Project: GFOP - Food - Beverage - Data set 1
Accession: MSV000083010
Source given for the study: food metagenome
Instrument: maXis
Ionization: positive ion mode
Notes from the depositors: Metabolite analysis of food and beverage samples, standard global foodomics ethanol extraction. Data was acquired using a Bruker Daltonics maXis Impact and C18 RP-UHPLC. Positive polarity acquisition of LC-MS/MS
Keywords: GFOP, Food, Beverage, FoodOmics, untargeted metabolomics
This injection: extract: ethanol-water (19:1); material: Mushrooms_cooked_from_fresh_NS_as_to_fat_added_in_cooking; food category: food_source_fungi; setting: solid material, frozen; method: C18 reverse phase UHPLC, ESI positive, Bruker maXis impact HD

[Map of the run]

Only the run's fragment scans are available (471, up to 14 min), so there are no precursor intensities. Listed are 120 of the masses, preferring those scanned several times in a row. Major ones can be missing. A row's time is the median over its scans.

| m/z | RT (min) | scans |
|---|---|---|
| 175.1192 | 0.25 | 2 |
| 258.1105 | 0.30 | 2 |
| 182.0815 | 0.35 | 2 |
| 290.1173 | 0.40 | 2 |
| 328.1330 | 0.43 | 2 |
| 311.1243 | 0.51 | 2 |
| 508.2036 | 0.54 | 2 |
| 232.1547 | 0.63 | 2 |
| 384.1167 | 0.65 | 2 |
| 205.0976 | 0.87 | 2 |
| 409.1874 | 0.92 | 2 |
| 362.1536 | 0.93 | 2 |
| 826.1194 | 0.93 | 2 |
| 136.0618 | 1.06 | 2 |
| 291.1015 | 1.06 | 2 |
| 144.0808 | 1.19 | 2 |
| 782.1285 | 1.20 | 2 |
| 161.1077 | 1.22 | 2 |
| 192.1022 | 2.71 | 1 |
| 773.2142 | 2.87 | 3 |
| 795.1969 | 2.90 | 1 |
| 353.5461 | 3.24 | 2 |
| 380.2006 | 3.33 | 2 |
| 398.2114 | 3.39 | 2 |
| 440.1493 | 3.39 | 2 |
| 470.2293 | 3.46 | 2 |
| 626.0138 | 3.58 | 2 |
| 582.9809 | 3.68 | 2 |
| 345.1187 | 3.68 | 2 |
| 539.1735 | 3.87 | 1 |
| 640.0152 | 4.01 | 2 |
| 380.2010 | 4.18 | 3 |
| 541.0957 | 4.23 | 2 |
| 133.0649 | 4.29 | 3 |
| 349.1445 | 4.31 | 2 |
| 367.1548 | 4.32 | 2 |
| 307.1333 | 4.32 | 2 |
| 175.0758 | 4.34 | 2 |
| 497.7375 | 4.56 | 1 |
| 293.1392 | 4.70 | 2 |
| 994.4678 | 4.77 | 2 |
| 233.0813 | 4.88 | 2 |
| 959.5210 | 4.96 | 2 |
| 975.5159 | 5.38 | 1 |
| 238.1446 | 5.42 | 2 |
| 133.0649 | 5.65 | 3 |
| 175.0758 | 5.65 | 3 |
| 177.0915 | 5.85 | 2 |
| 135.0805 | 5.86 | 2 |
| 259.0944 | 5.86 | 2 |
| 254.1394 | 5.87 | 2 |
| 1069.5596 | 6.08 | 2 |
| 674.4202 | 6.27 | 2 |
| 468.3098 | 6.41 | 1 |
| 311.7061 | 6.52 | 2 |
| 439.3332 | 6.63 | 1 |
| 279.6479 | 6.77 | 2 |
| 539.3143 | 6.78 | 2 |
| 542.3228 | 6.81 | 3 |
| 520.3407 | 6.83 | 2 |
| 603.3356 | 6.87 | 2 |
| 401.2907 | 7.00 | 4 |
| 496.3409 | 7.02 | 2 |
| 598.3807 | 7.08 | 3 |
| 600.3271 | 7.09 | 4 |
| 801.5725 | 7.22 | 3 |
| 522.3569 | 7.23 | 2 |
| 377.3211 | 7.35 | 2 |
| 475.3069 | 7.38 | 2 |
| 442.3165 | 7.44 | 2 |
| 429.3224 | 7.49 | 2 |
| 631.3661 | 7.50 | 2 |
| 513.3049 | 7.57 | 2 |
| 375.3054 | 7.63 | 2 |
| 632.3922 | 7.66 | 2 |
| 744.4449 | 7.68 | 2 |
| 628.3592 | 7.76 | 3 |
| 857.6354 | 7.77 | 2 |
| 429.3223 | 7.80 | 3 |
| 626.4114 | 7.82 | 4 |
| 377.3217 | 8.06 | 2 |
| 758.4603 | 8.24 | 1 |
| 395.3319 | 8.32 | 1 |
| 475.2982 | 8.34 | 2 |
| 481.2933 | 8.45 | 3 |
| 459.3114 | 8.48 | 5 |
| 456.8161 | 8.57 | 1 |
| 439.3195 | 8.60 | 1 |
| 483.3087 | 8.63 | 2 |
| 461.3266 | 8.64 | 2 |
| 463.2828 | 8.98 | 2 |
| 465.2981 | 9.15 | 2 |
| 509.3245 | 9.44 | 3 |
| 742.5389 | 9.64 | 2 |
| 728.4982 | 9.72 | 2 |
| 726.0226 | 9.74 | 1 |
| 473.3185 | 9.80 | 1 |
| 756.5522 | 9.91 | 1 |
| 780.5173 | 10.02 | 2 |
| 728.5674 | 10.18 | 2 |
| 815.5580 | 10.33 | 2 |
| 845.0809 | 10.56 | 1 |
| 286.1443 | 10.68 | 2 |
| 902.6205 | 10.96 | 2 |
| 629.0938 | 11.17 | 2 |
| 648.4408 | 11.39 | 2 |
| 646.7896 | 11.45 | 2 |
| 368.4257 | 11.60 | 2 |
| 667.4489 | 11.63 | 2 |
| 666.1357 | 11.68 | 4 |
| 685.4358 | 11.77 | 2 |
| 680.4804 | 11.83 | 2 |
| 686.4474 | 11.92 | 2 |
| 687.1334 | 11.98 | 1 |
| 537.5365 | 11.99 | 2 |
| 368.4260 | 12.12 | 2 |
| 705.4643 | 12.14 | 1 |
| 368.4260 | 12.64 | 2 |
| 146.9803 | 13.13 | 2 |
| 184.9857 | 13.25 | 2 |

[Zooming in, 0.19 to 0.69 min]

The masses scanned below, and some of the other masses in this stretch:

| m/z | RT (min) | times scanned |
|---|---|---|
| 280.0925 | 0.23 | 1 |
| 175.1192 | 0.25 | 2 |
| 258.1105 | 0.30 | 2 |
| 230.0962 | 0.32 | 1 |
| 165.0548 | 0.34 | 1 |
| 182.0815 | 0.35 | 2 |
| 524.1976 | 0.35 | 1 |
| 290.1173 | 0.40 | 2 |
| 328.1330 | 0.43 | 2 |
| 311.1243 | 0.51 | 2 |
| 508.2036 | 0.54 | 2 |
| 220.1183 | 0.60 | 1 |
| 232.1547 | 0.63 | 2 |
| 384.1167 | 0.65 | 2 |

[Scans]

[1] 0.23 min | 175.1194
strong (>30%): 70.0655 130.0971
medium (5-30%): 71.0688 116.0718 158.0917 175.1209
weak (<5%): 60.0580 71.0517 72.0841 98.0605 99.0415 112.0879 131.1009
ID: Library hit: Arginine; C6H14N4O2; [M+H]+; C(CCC(N)C(=O)O)NC(=N)N.
Peak assignments: 70.0655 C4H8N+ | 112.0879 C5H10N3+ (CH5NO2 lost) | 130.0971 C5H12N3O+ (CH3NO lost) | 158.0917 C6H12N3O2+ (NH3 lost) | 175.1209 C6H15N4O2+ precursor

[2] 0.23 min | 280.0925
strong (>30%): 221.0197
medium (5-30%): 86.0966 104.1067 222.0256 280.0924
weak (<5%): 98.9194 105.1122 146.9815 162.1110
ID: Best structure, with high confidence: Glycero-3-phosphocholine, C[N+](C)(C)CCOP(=O)([O-])OCC(O)CO (C8H20NO6P, [M+Na]+). Estimated probability 0.97. Class: Glycerophospholipids.
Chance of each structure for C8H20NO6P [M+Na]+: Glycero-3-phosphocholine, C[N+](C)(C)CCOP(=O)([O-])OCC(O)CO 97% | other 3%
Peak assignments: 86.0966 C5H12N+ | 104.1067 C5H14NO+ choline | 221.0197 C5H11NaO6P+ (*CCOP(=O)([O-])OCC(O)CO) | 280.0924 C8H20NNaO6P+ precursor

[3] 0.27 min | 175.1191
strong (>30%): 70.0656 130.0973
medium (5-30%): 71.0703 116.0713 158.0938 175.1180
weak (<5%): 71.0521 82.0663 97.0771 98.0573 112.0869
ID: Likely Arginine, NC(N)=NCCCC(N)C(=O)O (C6H14N4O2, [M+H]+). Estimated probability 0.85. Class: Carboxylic acids and derivatives.
Chance of each structure for C6H14N4O2 [M+H]+: Arginine, NC(N)=NCCCC(N)C(=O)O 85% | other 15%
Peak assignments: 70.0656 C4H8N+ | 112.0869 C5H10N3+ (CH5NO2 lost) | 116.0713 C5H10NO2+ (*CCCC(N)C(=O)O) | 130.0973 C5H12N3O+ (CH3NO lost) | 175.1180 C6H15N4O2+ precursor

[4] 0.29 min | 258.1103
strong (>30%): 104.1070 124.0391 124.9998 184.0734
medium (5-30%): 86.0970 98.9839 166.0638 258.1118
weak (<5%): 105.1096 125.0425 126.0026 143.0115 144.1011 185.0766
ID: Appears at about the same time as scan 2, and together they fit one molecule, C8H20NO6P, as [M+Na]+ there and [M+H]+ here. Putatively Glycero-3-phosphocholine (C8H20NO6P, [M+H]+): OC(CO)COP(=O)([O-])OCC[N+](C)(C)C. Belongs to Lipids and lipid-like molecules > Glycerophospholipids.
Peak assignments: 86.0970 C5H12N+ | 98.9839 H4O4P+ | 104.1070 C5H14NO+ choline | 124.9998 C2H6O4P+ | 166.0638 C5H13NO3P+ (*P(=O)([O-])OCC[N+](C)(C)C) | 184.0734 C5H15NO4P+ phosphocholine head group | 258.1118 C8H21NO6P+ precursor

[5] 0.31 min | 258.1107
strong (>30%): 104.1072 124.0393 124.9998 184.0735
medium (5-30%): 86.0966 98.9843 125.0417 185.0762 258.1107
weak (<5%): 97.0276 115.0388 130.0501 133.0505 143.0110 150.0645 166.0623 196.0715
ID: Elutes with scan 2, and the two masses fit one molecule, C8H20NO6P, as [M+Na]+ there and [M+H]+ here. That would make the ion C8H21NO6P+.
Peak assignments: 86.0966 C5H12N+ | 98.9843 H4O4P+ | 104.1072 C5H14NO+ | 124.0393 C6H6NO2+ | 124.9998 C2H6O4P+ | 166.0623 C5H13NO3P+ (C3H8O3 lost) | 184.0735 C5H15NO4P+ (C3H6O2 lost) | 258.1107 C8H21NO6P+ precursor

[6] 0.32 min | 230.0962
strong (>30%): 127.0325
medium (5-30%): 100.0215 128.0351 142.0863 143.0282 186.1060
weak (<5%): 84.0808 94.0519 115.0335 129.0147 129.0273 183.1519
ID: Ion formula C9H16N3O2S+; adduct and structure open. Estimated probability 0.92. Class: Carboxylic acids and derivatives.
Peak assignments: 100.0215 C4H6NS+ | 127.0325 C5H7N2S+ | 142.0863 C7H12NO2+ (C2H4N2S lost) | 143.0282 C5H7N2OS+ (C4H9NO lost) | 186.1060 C8H16N3S+ (CO2 lost)

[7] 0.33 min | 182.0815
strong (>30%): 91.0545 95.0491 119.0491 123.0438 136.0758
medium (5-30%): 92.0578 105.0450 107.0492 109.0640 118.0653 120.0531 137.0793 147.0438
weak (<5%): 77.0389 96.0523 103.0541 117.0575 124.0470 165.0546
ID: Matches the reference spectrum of Tyrosine. Formula C9H11NO3, ion [M+H]+, structure NC(Cc1ccc(O)cc1)C(=O)O.
Peak assignments: 77.0389 C6H5+ phenyl | 91.0545 C7H7+ benzyl/tropylium | 95.0491 C6H7O+ (*c1ccc(O)cc1) | 103.0541 C8H7+ (CH5NO3 lost) | 107.0492 C7H7O+ hydroxybenzyl | 109.0640 C7H9O+ (*Cc1ccc(O)cc1) | 118.0653 C8H8N+ (CH2O2 + H2O lost) | 119.0491 C8H7O+ (CH5NO2 lost) | 123.0438 C7H7O2+ (C2H5NO lost) | 136.0758 C8H10NO+ tyrosine immonium | 147.0438 C9H7O2+ (H2O + NH3 lost) | 165.0546 C9H9O3+ (NH3 lost)

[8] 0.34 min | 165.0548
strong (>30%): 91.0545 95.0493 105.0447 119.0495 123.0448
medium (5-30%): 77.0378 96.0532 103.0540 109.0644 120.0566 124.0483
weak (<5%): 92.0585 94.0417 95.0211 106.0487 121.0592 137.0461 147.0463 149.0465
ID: Comes out with scan 7, and together they fit one molecule, C9H11NO3, as [M+H]+ there and [M+H-NH3]+ here. That would make the ion C9H9O3+.
Peak assignments: 77.0378 C6H5+ (C3H4O3 lost) | 91.0545 C7H7+ (C2H2O3 lost) | 95.0493 C6H7O+ (C3H2O2 lost) | 103.0540 C8H7+ (CH2O3 lost) | 109.0644 C7H9O+ (C2O2 lost) | 119.0495 C8H7O+ (CH2O2 lost) | 123.0448 C7H7O2+ (C2H2O lost)

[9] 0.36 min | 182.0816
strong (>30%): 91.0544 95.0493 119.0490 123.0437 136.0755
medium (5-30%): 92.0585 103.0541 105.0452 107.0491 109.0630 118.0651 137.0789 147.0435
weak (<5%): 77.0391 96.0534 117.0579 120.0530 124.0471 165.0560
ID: Tyrosine, C9H11NO3, [M+H]+, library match (level 2). SMILES NC(Cc1ccc(O)cc1)C(=O)O. Belongs to Organic acids and derivatives / Carboxylic acids and derivatives.
Peak assignments: 77.0391 C6H5+ phenyl | 91.0544 C7H7+ benzyl/tropylium | 95.0493 C6H7O+ (*c1ccc(O)cc1) | 103.0541 C8H7+ (CH5NO3 lost) | 107.0491 C7H7O+ hydroxybenzyl | 118.0651 C8H8N+ (CH2O2 + H2O lost) | 119.0490 C8H7O+ (CH5NO2 lost) | 123.0437 C7H7O2+ (C2H5NO lost) | 136.0755 C8H10NO+ tyrosine immonium | 147.0435 C9H7O2+ (H2O + NH3 lost)

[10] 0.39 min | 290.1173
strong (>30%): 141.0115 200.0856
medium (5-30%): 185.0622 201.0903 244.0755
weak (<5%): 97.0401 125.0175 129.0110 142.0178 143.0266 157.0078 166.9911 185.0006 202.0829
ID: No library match. Candidate ion formulas, none certain: C11H20N3O4S+ 0.73. If right, neutral C11H19N3O4S, [M+H]+. If C11H20N3O4S+: fragments: 244.0755 C9H14N3O3S+, 200.0856 C8H14N3OS+, 143.0266 C5H7N2OS+, 141.0115 C5H5N2OS+.

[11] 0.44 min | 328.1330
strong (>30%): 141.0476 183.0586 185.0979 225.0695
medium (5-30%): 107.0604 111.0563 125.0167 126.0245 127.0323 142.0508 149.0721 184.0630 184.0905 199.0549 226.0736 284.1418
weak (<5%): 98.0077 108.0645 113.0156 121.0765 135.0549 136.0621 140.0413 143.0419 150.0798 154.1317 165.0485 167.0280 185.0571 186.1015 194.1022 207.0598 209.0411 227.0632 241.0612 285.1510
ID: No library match. Candidate ion formulas, none certain: C14H22N3O4S+ 0.49. Precursor loses CO2 to 284.1418. By mass alone: 107.0604 C6H7N2+.

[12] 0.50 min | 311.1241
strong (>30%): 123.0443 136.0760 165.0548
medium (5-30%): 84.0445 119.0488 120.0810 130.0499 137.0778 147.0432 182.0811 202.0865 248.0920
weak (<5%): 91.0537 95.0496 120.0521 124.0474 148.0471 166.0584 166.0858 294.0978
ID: Putatively Glutamyltyrosine (C14H18N2O6, [M+H]+): NC(CCC(=O)NC(Cc1ccc(O)cc1)C(=O)O)C(=O)O.
Peak assignments: 84.0445 C4H6NO+ | 91.0537 C7H7+ benzyl/tropylium | 95.0496 C6H7O+ (*c1ccc(O)cc1) | 119.0488 C8H7O+ | 123.0443 C7H7O2+ | 130.0499 C5H8NO3+ (*C(=O)CCC(N)C(=O)O) | 136.0760 C8H10NO+ tyrosine immonium | 147.0432 C9H7O2+ | 165.0548 C9H9O3+ (*C(Cc1ccc(O)cc1)C(=O)O) | 182.0811 C9H12NO3+ (*NC(Cc1ccc(O)cc1)C(=O)O) | 202.0865 C12H12NO2+ | 248.0920 C13H14NO4+ (CH5NO2 lost) | 294.0978 C14H16NO6+ (NH3 lost)

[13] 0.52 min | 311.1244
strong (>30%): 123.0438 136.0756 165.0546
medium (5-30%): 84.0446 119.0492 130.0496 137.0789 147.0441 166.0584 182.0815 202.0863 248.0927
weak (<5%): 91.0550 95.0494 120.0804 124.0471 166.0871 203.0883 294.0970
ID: [M+H]+, C14H18N2O6, NC(CCC(=O)NC(Cc1ccc(O)cc1)C(=O)O)C(=O)O, Glutamyltyrosine [level 2].
Peak assignments: 84.0446 C4H6NO+ | 91.0550 C7H7+ benzyl/tropylium | 95.0494 C6H7O+ (*c1ccc(O)cc1) | 119.0492 C8H7O+ | 123.0438 C7H7O2+ | 130.0496 C5H8NO3+ (*C(=O)CCC(N)C(=O)O) | 136.0756 C8H10NO+ tyrosine immonium | 147.0441 C9H7O2+ | 165.0546 C9H9O3+ (*C(Cc1ccc(O)cc1)C(=O)O) | 182.0815 C9H12NO3+ (*NC(Cc1ccc(O)cc1)C(=O)O) | 202.0863 C12H12NO2+ | 248.0927 C13H14NO4+ (CH5NO2 lost) | 294.0970 C14H16NO6+ (NH3 lost)

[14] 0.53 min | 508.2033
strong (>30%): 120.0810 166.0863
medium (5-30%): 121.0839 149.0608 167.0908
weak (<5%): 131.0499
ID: Best ion formula, uncertain: C21H34NO13+. This ion alone may not settle the call. Estimated probability 0.73.
Peak assignments: 120.0810 C8H10N+ | 149.0608 C9H9O2+ | 166.0863 C9H12NO2+

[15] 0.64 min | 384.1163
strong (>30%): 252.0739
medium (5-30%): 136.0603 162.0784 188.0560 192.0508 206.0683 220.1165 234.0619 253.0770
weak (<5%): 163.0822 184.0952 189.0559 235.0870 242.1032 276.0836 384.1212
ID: Level 2: S-N6-succinyladenosine | C14H17N5O8 | [M+H]+ | c12ncnc(NC(CC(=O)O)C(=O)O)c1ncn2C1OC(CO)C(O)C1O. Class: Nucleosides, nucleotides, and analogues > Purine nucleosides.
Peak assignments: 136.0603 C4H10NO4+ | 162.0784 C7H8N5+ | 206.0683 C8H8N5O2+

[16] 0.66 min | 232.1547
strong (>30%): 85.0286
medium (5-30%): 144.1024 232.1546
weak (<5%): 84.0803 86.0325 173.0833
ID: Ion formula C11H22NO4+; adduct and structure open. Estimated probability 1.00. Class: Fatty Acyls.
Peak assignments: 85.0286 C4H5O2+ | 144.1024 C7H14NO2+ (C4H8O2 lost) | 232.1546 C11H22NO4+ precursor

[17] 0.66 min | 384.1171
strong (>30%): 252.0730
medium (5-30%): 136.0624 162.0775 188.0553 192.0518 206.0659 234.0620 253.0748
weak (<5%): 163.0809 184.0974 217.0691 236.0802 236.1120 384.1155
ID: Neutral formula C14H17N5O8 ([M+H]+); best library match S-N6-succinyladenosine, SMILES O=C(O)CC(Nc1ncnc2c1ncn2C1OC(CO)C(O)C1O)C(=O)O.
Peak assignments: 136.0624 C5H6N5+ protonated adenine | 162.0775 C7H8N5+ | 188.0553 C7H10NO5+ | 192.0518 C7H6N5O2+ | 206.0659 C7H12NO6+ | 252.0730 C9H10N5O4+ (*n1cnc2c(NC(CC(=O)O)C(=O)O)ncnc21) | 384.1155 C14H18N5O8+ precursor

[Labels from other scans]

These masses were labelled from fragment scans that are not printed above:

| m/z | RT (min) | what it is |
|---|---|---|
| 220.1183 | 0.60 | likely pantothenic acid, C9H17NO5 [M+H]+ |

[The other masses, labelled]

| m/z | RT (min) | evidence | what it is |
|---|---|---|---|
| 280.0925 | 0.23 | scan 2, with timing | probably [M+Na]+ of the molecule that gives 258.1105 (putatively Glycero-3-phosphocholine) |
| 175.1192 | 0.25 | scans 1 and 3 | putatively Arginine, C6H14N4O2 [M+H]+ |
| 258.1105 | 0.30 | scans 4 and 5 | putatively Glycero-3-phosphocholine, C8H20NO6P [M+H]+ |
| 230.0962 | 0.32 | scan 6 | C9H16N3O2S+ |
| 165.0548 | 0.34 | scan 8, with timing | probably [M+H-NH3]+ of the molecule that gives 182.0815 (putatively Tyrosine) |
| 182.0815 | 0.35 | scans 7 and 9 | putatively Tyrosine, C9H11NO3 [M+H]+ |
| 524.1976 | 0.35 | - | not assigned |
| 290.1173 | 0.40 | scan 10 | not assigned |
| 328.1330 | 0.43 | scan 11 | not assigned |
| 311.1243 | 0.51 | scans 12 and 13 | putatively Glutamyltyrosine, C14H18N2O6 [M+H]+ |
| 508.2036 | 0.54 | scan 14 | tentatively C21H34NO13+ |
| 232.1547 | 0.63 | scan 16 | C11H22NO4+ |
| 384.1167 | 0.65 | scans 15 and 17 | putatively S-N6-succinyladenosine, C14H17N5O8 [M+H]+ |

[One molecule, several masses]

- At 0.30 min, 2 masses probably come from one molecule, putatively Glycero-3-phosphocholine (C8H20NO6P): 258.1105 [M+H]+ and 280.0925 [M+Na]+.
- At 0.35 min, 2 masses probably come from one molecule, putatively Tyrosine (C9H11NO3): 182.0815 [M+H]+ and 165.0548 [M+H-NH3]+.